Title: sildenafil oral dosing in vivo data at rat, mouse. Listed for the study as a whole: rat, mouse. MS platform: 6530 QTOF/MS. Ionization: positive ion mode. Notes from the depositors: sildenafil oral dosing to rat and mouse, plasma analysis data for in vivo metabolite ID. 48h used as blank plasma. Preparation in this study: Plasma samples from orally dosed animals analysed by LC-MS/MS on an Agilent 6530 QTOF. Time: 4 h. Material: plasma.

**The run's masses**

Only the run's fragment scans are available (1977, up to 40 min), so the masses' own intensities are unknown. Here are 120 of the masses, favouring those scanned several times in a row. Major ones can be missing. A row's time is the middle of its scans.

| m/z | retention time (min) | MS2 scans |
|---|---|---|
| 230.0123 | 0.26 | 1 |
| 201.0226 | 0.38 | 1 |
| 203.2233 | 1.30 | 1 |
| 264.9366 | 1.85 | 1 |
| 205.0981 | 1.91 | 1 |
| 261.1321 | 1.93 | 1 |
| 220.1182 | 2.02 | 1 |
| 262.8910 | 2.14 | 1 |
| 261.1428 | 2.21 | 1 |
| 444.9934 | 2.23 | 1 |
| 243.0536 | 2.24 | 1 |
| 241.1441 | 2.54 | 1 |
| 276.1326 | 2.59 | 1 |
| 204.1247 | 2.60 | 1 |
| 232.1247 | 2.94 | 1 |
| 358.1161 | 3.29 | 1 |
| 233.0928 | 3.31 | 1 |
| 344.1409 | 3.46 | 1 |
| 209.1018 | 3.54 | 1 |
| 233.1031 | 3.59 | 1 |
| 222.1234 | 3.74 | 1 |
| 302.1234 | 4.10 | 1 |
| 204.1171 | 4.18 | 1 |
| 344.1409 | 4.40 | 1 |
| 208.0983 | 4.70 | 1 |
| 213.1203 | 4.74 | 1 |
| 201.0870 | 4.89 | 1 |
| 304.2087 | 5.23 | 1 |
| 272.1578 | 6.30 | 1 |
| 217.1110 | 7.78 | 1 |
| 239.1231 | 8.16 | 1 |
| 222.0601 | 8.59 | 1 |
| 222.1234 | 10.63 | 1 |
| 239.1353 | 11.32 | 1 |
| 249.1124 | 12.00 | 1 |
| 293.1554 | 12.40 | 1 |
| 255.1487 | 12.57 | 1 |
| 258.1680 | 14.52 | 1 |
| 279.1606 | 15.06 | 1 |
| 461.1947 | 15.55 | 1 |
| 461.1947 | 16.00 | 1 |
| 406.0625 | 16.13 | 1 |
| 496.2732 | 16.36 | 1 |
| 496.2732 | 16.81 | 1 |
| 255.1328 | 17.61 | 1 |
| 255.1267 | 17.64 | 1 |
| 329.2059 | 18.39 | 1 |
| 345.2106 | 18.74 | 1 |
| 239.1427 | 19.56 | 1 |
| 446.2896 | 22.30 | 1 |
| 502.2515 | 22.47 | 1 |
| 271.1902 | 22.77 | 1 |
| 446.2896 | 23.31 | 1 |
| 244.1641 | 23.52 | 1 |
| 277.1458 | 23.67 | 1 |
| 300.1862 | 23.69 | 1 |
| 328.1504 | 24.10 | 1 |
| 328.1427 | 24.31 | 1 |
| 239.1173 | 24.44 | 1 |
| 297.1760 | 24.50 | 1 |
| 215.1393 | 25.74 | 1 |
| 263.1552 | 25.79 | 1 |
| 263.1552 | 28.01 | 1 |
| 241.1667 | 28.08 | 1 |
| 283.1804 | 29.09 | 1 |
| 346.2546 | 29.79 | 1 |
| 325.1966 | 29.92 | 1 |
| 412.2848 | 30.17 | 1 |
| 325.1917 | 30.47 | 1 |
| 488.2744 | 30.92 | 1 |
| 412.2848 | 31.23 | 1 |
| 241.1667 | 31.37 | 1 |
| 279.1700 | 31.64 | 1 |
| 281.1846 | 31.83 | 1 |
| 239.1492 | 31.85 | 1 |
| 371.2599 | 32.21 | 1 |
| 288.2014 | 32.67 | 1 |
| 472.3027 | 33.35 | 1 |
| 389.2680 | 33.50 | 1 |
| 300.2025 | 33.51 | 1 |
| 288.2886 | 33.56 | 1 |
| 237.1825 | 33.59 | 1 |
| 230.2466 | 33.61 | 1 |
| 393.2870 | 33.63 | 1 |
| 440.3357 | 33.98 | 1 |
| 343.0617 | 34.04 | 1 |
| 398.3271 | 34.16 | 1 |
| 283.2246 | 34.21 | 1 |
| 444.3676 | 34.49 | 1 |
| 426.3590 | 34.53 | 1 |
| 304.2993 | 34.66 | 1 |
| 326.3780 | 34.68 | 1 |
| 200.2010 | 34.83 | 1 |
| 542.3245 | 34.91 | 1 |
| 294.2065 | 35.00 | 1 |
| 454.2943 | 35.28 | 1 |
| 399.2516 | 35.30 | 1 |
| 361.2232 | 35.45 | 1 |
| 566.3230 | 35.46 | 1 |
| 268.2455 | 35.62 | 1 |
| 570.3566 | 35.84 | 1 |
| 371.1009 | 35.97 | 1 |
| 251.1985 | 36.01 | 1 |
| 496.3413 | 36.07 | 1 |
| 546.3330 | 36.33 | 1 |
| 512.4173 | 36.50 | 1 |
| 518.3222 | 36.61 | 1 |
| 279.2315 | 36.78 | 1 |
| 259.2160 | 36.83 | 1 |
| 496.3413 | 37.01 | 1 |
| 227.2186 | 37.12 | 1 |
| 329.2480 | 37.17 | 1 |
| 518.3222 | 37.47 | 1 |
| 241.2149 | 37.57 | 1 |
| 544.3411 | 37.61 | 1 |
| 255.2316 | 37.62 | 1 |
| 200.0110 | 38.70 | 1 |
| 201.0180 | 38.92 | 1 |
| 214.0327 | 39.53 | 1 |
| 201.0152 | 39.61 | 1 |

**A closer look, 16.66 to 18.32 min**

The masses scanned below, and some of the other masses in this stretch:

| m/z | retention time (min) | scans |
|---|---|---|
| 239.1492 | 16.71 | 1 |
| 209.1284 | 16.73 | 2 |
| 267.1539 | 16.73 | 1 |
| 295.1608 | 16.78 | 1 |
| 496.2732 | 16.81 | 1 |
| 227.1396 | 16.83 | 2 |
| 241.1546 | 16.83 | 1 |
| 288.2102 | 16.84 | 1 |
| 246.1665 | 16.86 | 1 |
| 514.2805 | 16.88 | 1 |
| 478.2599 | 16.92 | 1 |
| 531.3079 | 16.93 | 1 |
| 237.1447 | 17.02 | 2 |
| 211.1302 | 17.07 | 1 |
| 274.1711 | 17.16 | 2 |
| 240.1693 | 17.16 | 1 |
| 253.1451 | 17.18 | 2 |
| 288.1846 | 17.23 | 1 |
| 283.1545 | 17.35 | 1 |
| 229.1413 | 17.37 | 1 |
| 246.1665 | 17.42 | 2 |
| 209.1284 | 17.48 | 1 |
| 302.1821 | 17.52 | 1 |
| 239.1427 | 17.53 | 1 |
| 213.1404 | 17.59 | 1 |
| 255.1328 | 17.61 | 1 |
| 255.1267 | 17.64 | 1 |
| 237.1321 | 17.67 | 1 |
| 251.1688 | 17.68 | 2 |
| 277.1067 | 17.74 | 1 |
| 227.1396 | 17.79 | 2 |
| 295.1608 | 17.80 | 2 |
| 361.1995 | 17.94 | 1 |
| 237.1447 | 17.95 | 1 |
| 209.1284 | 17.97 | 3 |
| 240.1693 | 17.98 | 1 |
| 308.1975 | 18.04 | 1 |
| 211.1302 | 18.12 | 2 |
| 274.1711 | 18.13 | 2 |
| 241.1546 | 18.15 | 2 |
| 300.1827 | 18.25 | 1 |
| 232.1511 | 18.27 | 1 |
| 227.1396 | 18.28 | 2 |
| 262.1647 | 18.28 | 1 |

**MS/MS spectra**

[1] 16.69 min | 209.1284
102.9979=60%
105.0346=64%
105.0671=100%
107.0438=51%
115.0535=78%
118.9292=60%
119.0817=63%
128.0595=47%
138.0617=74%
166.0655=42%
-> Ion formula probably C11H17N2O2+. Much of the strong signal is not assigned to this ion.

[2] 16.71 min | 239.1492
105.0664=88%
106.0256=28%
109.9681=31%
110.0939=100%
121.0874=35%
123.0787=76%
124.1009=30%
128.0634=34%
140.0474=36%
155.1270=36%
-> Ion formula probably C11H19N4O2+. The call may need more than this one scan. Much of the strong signal is not assigned to this ion.

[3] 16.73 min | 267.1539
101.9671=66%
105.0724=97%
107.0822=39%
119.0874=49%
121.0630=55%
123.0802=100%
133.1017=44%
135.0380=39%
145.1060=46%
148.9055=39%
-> By mass alone: 133.1017 C10H13+. Formula: undetermined. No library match.

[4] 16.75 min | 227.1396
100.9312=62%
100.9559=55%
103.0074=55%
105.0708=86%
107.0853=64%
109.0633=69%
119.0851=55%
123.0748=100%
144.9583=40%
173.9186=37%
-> Ion formula probably C11H19N2O3+. The call may need more than this one scan. Much of the strong signal is not assigned to this ion.

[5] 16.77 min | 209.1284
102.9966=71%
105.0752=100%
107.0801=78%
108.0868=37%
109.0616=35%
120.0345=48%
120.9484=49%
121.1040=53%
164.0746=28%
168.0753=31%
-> Formula: undetermined. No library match.

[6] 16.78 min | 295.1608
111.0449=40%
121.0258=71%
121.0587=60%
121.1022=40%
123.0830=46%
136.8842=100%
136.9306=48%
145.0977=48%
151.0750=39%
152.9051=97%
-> Formula: undetermined. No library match.

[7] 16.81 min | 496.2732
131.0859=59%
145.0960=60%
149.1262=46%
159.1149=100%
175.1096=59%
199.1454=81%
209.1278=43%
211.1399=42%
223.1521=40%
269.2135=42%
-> Ion formula probably C26H42NO6S+. This scan alone may not settle the call.

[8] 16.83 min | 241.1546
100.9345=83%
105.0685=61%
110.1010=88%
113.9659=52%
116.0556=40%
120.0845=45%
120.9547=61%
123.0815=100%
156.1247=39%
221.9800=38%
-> Ion formula probably C12H21N2O3+. Much of the strong signal is not assigned to this ion.

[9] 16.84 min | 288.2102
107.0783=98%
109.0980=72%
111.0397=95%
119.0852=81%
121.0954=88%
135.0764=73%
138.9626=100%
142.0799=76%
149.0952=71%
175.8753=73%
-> Formula: undetermined. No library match.

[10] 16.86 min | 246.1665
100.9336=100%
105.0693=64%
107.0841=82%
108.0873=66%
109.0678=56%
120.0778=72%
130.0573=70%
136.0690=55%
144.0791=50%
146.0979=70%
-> Formula: undetermined. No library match.

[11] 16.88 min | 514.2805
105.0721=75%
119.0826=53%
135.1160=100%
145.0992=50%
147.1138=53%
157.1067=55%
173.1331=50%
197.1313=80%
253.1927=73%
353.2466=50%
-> By mass alone: 173.1331 C13H17+. Formula: undetermined. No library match.

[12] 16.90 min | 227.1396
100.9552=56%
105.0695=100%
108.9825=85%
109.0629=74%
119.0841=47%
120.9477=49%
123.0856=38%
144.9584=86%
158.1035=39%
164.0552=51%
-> By mass alone: 105.0695 C8H9+. Formula: undetermined. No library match.

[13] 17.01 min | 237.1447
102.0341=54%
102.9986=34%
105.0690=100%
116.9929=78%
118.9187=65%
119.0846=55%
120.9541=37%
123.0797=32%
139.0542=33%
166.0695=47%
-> Formula: undetermined. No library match.

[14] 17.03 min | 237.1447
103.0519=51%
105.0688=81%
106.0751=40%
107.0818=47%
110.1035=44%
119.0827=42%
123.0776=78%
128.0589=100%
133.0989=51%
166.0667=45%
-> Formula: undetermined. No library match.

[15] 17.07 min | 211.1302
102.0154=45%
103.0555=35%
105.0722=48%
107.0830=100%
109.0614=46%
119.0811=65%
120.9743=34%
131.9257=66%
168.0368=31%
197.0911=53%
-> By mass alone: 119.0811 C4H11N2O2+. Formula: undetermined. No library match.

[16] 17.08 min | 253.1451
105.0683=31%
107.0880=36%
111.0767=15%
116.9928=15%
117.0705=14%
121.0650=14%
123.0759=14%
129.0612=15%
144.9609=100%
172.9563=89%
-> Ion formula probably C14H21O4+. The call may need more than this one scan. Much of the strong signal is not assigned to this ion.

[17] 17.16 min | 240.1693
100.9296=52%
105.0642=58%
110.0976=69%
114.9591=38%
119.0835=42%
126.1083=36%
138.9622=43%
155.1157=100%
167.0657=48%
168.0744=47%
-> Formula: undetermined. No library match.

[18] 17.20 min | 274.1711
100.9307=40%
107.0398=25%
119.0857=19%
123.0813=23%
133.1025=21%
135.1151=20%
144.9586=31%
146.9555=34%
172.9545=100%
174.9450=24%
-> Formula: undetermined. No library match.

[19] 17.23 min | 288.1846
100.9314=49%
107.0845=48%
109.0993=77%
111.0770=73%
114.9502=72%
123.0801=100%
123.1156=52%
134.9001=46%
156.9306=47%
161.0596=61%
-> Formula: undetermined. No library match.

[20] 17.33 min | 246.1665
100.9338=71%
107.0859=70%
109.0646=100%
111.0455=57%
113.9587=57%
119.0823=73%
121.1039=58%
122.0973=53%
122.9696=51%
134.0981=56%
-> Formula: undetermined. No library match.

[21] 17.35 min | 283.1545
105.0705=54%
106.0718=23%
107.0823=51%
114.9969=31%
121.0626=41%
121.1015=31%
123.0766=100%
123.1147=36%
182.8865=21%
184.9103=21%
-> Ion formula probably C15H23O5+. Much of the strong signal is not assigned to this ion.

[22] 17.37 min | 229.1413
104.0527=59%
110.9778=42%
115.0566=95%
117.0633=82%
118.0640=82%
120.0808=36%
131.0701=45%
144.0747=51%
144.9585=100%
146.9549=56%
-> By mass alone: 120.0808 C8H10N+. Formula: undetermined. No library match.

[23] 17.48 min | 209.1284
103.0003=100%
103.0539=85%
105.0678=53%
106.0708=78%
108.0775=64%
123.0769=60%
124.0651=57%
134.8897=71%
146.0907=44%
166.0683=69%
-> Possibly a dimer of the ion at 105.0678. By mass alone: 103.0539 C8H7+. Formula: undetermined. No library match.

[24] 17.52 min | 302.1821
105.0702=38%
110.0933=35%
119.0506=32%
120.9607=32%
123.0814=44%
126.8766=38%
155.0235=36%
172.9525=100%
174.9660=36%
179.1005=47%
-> By mass alone: 105.0702 C8H9+. Formula: undetermined. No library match.

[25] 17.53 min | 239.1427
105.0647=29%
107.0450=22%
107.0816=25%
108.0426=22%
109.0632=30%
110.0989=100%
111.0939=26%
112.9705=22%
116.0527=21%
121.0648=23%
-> Precursor loses C5H7NO3 to 110.0989. By mass alone: 105.0647 C3H9N2O2+. Formula: undetermined. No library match.

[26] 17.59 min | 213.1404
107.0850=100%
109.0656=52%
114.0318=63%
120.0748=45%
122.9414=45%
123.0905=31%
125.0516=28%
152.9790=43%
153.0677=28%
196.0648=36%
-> Formula: undetermined. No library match.

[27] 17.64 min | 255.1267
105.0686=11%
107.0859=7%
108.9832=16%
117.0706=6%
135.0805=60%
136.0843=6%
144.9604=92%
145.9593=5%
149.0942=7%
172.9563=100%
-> By mass alone: 117.0706 C9H9+, 107.0859 C8H11+. Formula: undetermined. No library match.

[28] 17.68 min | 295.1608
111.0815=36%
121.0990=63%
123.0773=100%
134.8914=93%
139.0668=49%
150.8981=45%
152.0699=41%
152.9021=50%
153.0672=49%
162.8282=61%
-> Formula: undetermined. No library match.

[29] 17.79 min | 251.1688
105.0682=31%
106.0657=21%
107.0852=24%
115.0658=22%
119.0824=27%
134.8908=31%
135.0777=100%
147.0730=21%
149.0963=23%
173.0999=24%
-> Formula: undetermined. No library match.

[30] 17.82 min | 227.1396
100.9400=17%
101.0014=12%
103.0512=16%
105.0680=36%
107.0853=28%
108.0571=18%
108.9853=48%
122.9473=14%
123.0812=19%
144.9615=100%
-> By mass alone: 107.0853 C8H11+. Formula: undetermined. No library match.

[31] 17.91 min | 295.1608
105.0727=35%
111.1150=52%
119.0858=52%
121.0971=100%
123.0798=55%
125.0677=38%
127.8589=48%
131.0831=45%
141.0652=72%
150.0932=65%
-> Formula: undetermined. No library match.

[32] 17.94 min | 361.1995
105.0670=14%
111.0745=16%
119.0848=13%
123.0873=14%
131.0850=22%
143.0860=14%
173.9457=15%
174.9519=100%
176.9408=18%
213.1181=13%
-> Ion formula probably C21H29O5+. This scan alone may not settle the call. Much of the strong signal is not assigned to this ion.

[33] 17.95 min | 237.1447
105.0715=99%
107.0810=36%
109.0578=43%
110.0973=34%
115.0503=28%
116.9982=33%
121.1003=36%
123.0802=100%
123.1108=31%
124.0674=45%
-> By mass alone: 110.0973 C7H12N+, 107.0810 C3H11N2O2+. Formula: undetermined. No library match.

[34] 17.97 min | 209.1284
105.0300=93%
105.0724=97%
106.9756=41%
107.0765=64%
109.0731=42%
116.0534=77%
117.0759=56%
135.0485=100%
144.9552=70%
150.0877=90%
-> Ion formula probably C11H17N2O2+. Much of the strong signal is not assigned to this ion.

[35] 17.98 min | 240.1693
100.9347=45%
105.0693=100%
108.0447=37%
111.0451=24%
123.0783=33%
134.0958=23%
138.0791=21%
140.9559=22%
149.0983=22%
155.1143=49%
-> Formula: undetermined. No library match.

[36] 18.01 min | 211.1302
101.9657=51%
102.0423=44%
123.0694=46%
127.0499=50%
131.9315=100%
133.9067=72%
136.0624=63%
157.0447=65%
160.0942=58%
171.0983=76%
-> Formula: undetermined. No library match.

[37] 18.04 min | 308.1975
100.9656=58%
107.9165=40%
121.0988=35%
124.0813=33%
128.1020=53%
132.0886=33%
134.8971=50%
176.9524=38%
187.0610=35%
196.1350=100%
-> Formula: undetermined. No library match.

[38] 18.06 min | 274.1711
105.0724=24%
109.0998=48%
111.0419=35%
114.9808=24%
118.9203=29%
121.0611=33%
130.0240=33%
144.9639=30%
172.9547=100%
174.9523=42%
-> Formula: undetermined. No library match.

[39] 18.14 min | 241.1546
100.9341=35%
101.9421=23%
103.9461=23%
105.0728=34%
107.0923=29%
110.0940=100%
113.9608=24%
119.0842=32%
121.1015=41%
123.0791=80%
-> Ion formula probably C12H21N2O3+. Much of the strong signal is not assigned to this ion.

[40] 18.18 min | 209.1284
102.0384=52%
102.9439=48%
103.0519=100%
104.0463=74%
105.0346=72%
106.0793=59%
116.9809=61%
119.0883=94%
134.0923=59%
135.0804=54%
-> Ion formula probably C11H17N2O2+. Much of the strong signal is not assigned to this ion.

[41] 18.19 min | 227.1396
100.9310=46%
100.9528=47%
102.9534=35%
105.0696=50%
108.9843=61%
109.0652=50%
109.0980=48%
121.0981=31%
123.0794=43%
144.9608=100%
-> Ion formula probably C11H19N2O3+. This ion alone may not settle the call. Much of the strong signal is not assigned to this ion.

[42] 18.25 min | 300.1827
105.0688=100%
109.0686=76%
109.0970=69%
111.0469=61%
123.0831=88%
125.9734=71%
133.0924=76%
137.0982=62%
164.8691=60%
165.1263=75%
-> Formula: undetermined. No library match.

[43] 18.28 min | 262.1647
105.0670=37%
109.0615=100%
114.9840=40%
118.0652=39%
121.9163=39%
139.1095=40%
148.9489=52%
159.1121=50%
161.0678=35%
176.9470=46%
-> Formula: undetermined. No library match.

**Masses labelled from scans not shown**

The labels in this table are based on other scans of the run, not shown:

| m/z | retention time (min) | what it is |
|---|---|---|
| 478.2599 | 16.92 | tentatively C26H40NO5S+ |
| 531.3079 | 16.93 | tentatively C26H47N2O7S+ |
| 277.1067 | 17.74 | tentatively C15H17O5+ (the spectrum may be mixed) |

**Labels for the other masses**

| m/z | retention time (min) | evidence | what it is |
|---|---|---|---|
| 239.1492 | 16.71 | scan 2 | tentatively C11H19N4O2+ (the spectrum may be mixed) |
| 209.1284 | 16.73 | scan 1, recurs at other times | tentatively C11H17N2O2+ (the spectrum may be mixed) (perhaps background, or a peak's tail) |
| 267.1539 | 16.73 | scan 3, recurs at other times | unlabelled (perhaps background, or a peak's tail) |
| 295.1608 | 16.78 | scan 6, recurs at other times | unlabelled (perhaps background, or a peak's tail) |
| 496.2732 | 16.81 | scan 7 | tentatively C26H42NO6S+ |
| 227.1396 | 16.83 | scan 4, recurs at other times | tentatively C11H19N2O3+ (the spectrum may be mixed) (perhaps background, or a peak's tail) |
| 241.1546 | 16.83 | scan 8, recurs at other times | tentatively C12H21N2O3+ (the spectrum may be mixed) (perhaps background, or a peak's tail) |
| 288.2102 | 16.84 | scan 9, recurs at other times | unlabelled (perhaps background, or a peak's tail) |
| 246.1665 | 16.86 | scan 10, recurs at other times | unlabelled (perhaps background, or a peak's tail) |
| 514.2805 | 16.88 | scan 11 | unlabelled |
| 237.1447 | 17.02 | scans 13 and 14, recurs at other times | unlabelled (perhaps background, or a peak's tail) |
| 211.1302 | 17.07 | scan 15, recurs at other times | unlabelled (perhaps background, or a peak's tail) |
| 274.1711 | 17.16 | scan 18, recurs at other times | unlabelled (perhaps background, or a peak's tail) |
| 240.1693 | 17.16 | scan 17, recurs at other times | unlabelled (perhaps background, or a peak's tail) |
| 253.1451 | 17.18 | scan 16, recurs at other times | tentatively C14H21O4+ (the spectrum may be mixed) (perhaps background, or a peak's tail) |
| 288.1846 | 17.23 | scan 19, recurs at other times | unlabelled (perhaps background, or a peak's tail) |
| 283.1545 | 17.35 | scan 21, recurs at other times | tentatively C15H23O5+ (the spectrum may be mixed) (perhaps background, or a peak's tail) |
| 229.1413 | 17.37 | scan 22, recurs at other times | unlabelled (perhaps background, or a peak's tail) |
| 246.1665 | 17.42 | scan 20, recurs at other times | unlabelled (perhaps background, or a peak's tail) |
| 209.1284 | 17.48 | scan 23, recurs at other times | unlabelled (perhaps background, or a peak's tail) |
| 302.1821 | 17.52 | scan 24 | unlabelled |
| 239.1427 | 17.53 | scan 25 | unlabelled |
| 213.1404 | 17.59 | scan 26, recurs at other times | unlabelled (perhaps background, or a peak's tail) |
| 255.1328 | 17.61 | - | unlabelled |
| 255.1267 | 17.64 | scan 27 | unlabelled |
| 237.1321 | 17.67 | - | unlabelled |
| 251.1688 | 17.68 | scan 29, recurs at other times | unlabelled (perhaps background, or a peak's tail) |
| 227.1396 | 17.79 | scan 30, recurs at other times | unlabelled (perhaps background, or a peak's tail) |
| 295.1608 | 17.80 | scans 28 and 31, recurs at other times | unlabelled (perhaps background, or a peak's tail) |
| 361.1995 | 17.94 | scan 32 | tentatively C21H29O5+ (the spectrum may be mixed) |
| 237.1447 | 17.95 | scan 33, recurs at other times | unlabelled (perhaps background, or a peak's tail) |
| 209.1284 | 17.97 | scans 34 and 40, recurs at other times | tentatively C11H17N2O2+ (the spectrum may be mixed) (perhaps background, or a peak's tail) |
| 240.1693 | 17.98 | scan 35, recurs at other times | unlabelled (perhaps background, or a peak's tail) |
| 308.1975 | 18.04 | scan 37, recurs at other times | unlabelled (perhaps background, or a peak's tail) |
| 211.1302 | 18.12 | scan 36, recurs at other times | unlabelled (perhaps background, or a peak's tail) |
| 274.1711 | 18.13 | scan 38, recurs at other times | unlabelled (perhaps background, or a peak's tail) |
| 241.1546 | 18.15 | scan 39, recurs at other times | tentatively C12H21N2O3+ (the spectrum may be mixed) (perhaps background, or a peak's tail) |
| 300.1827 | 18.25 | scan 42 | unlabelled |
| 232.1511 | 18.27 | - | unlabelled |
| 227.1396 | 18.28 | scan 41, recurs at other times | tentatively C11H19N2O3+ (the spectrum may be mixed) (perhaps background, or a peak's tail) |
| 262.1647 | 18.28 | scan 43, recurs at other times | unlabelled (perhaps background, or a peak's tail) |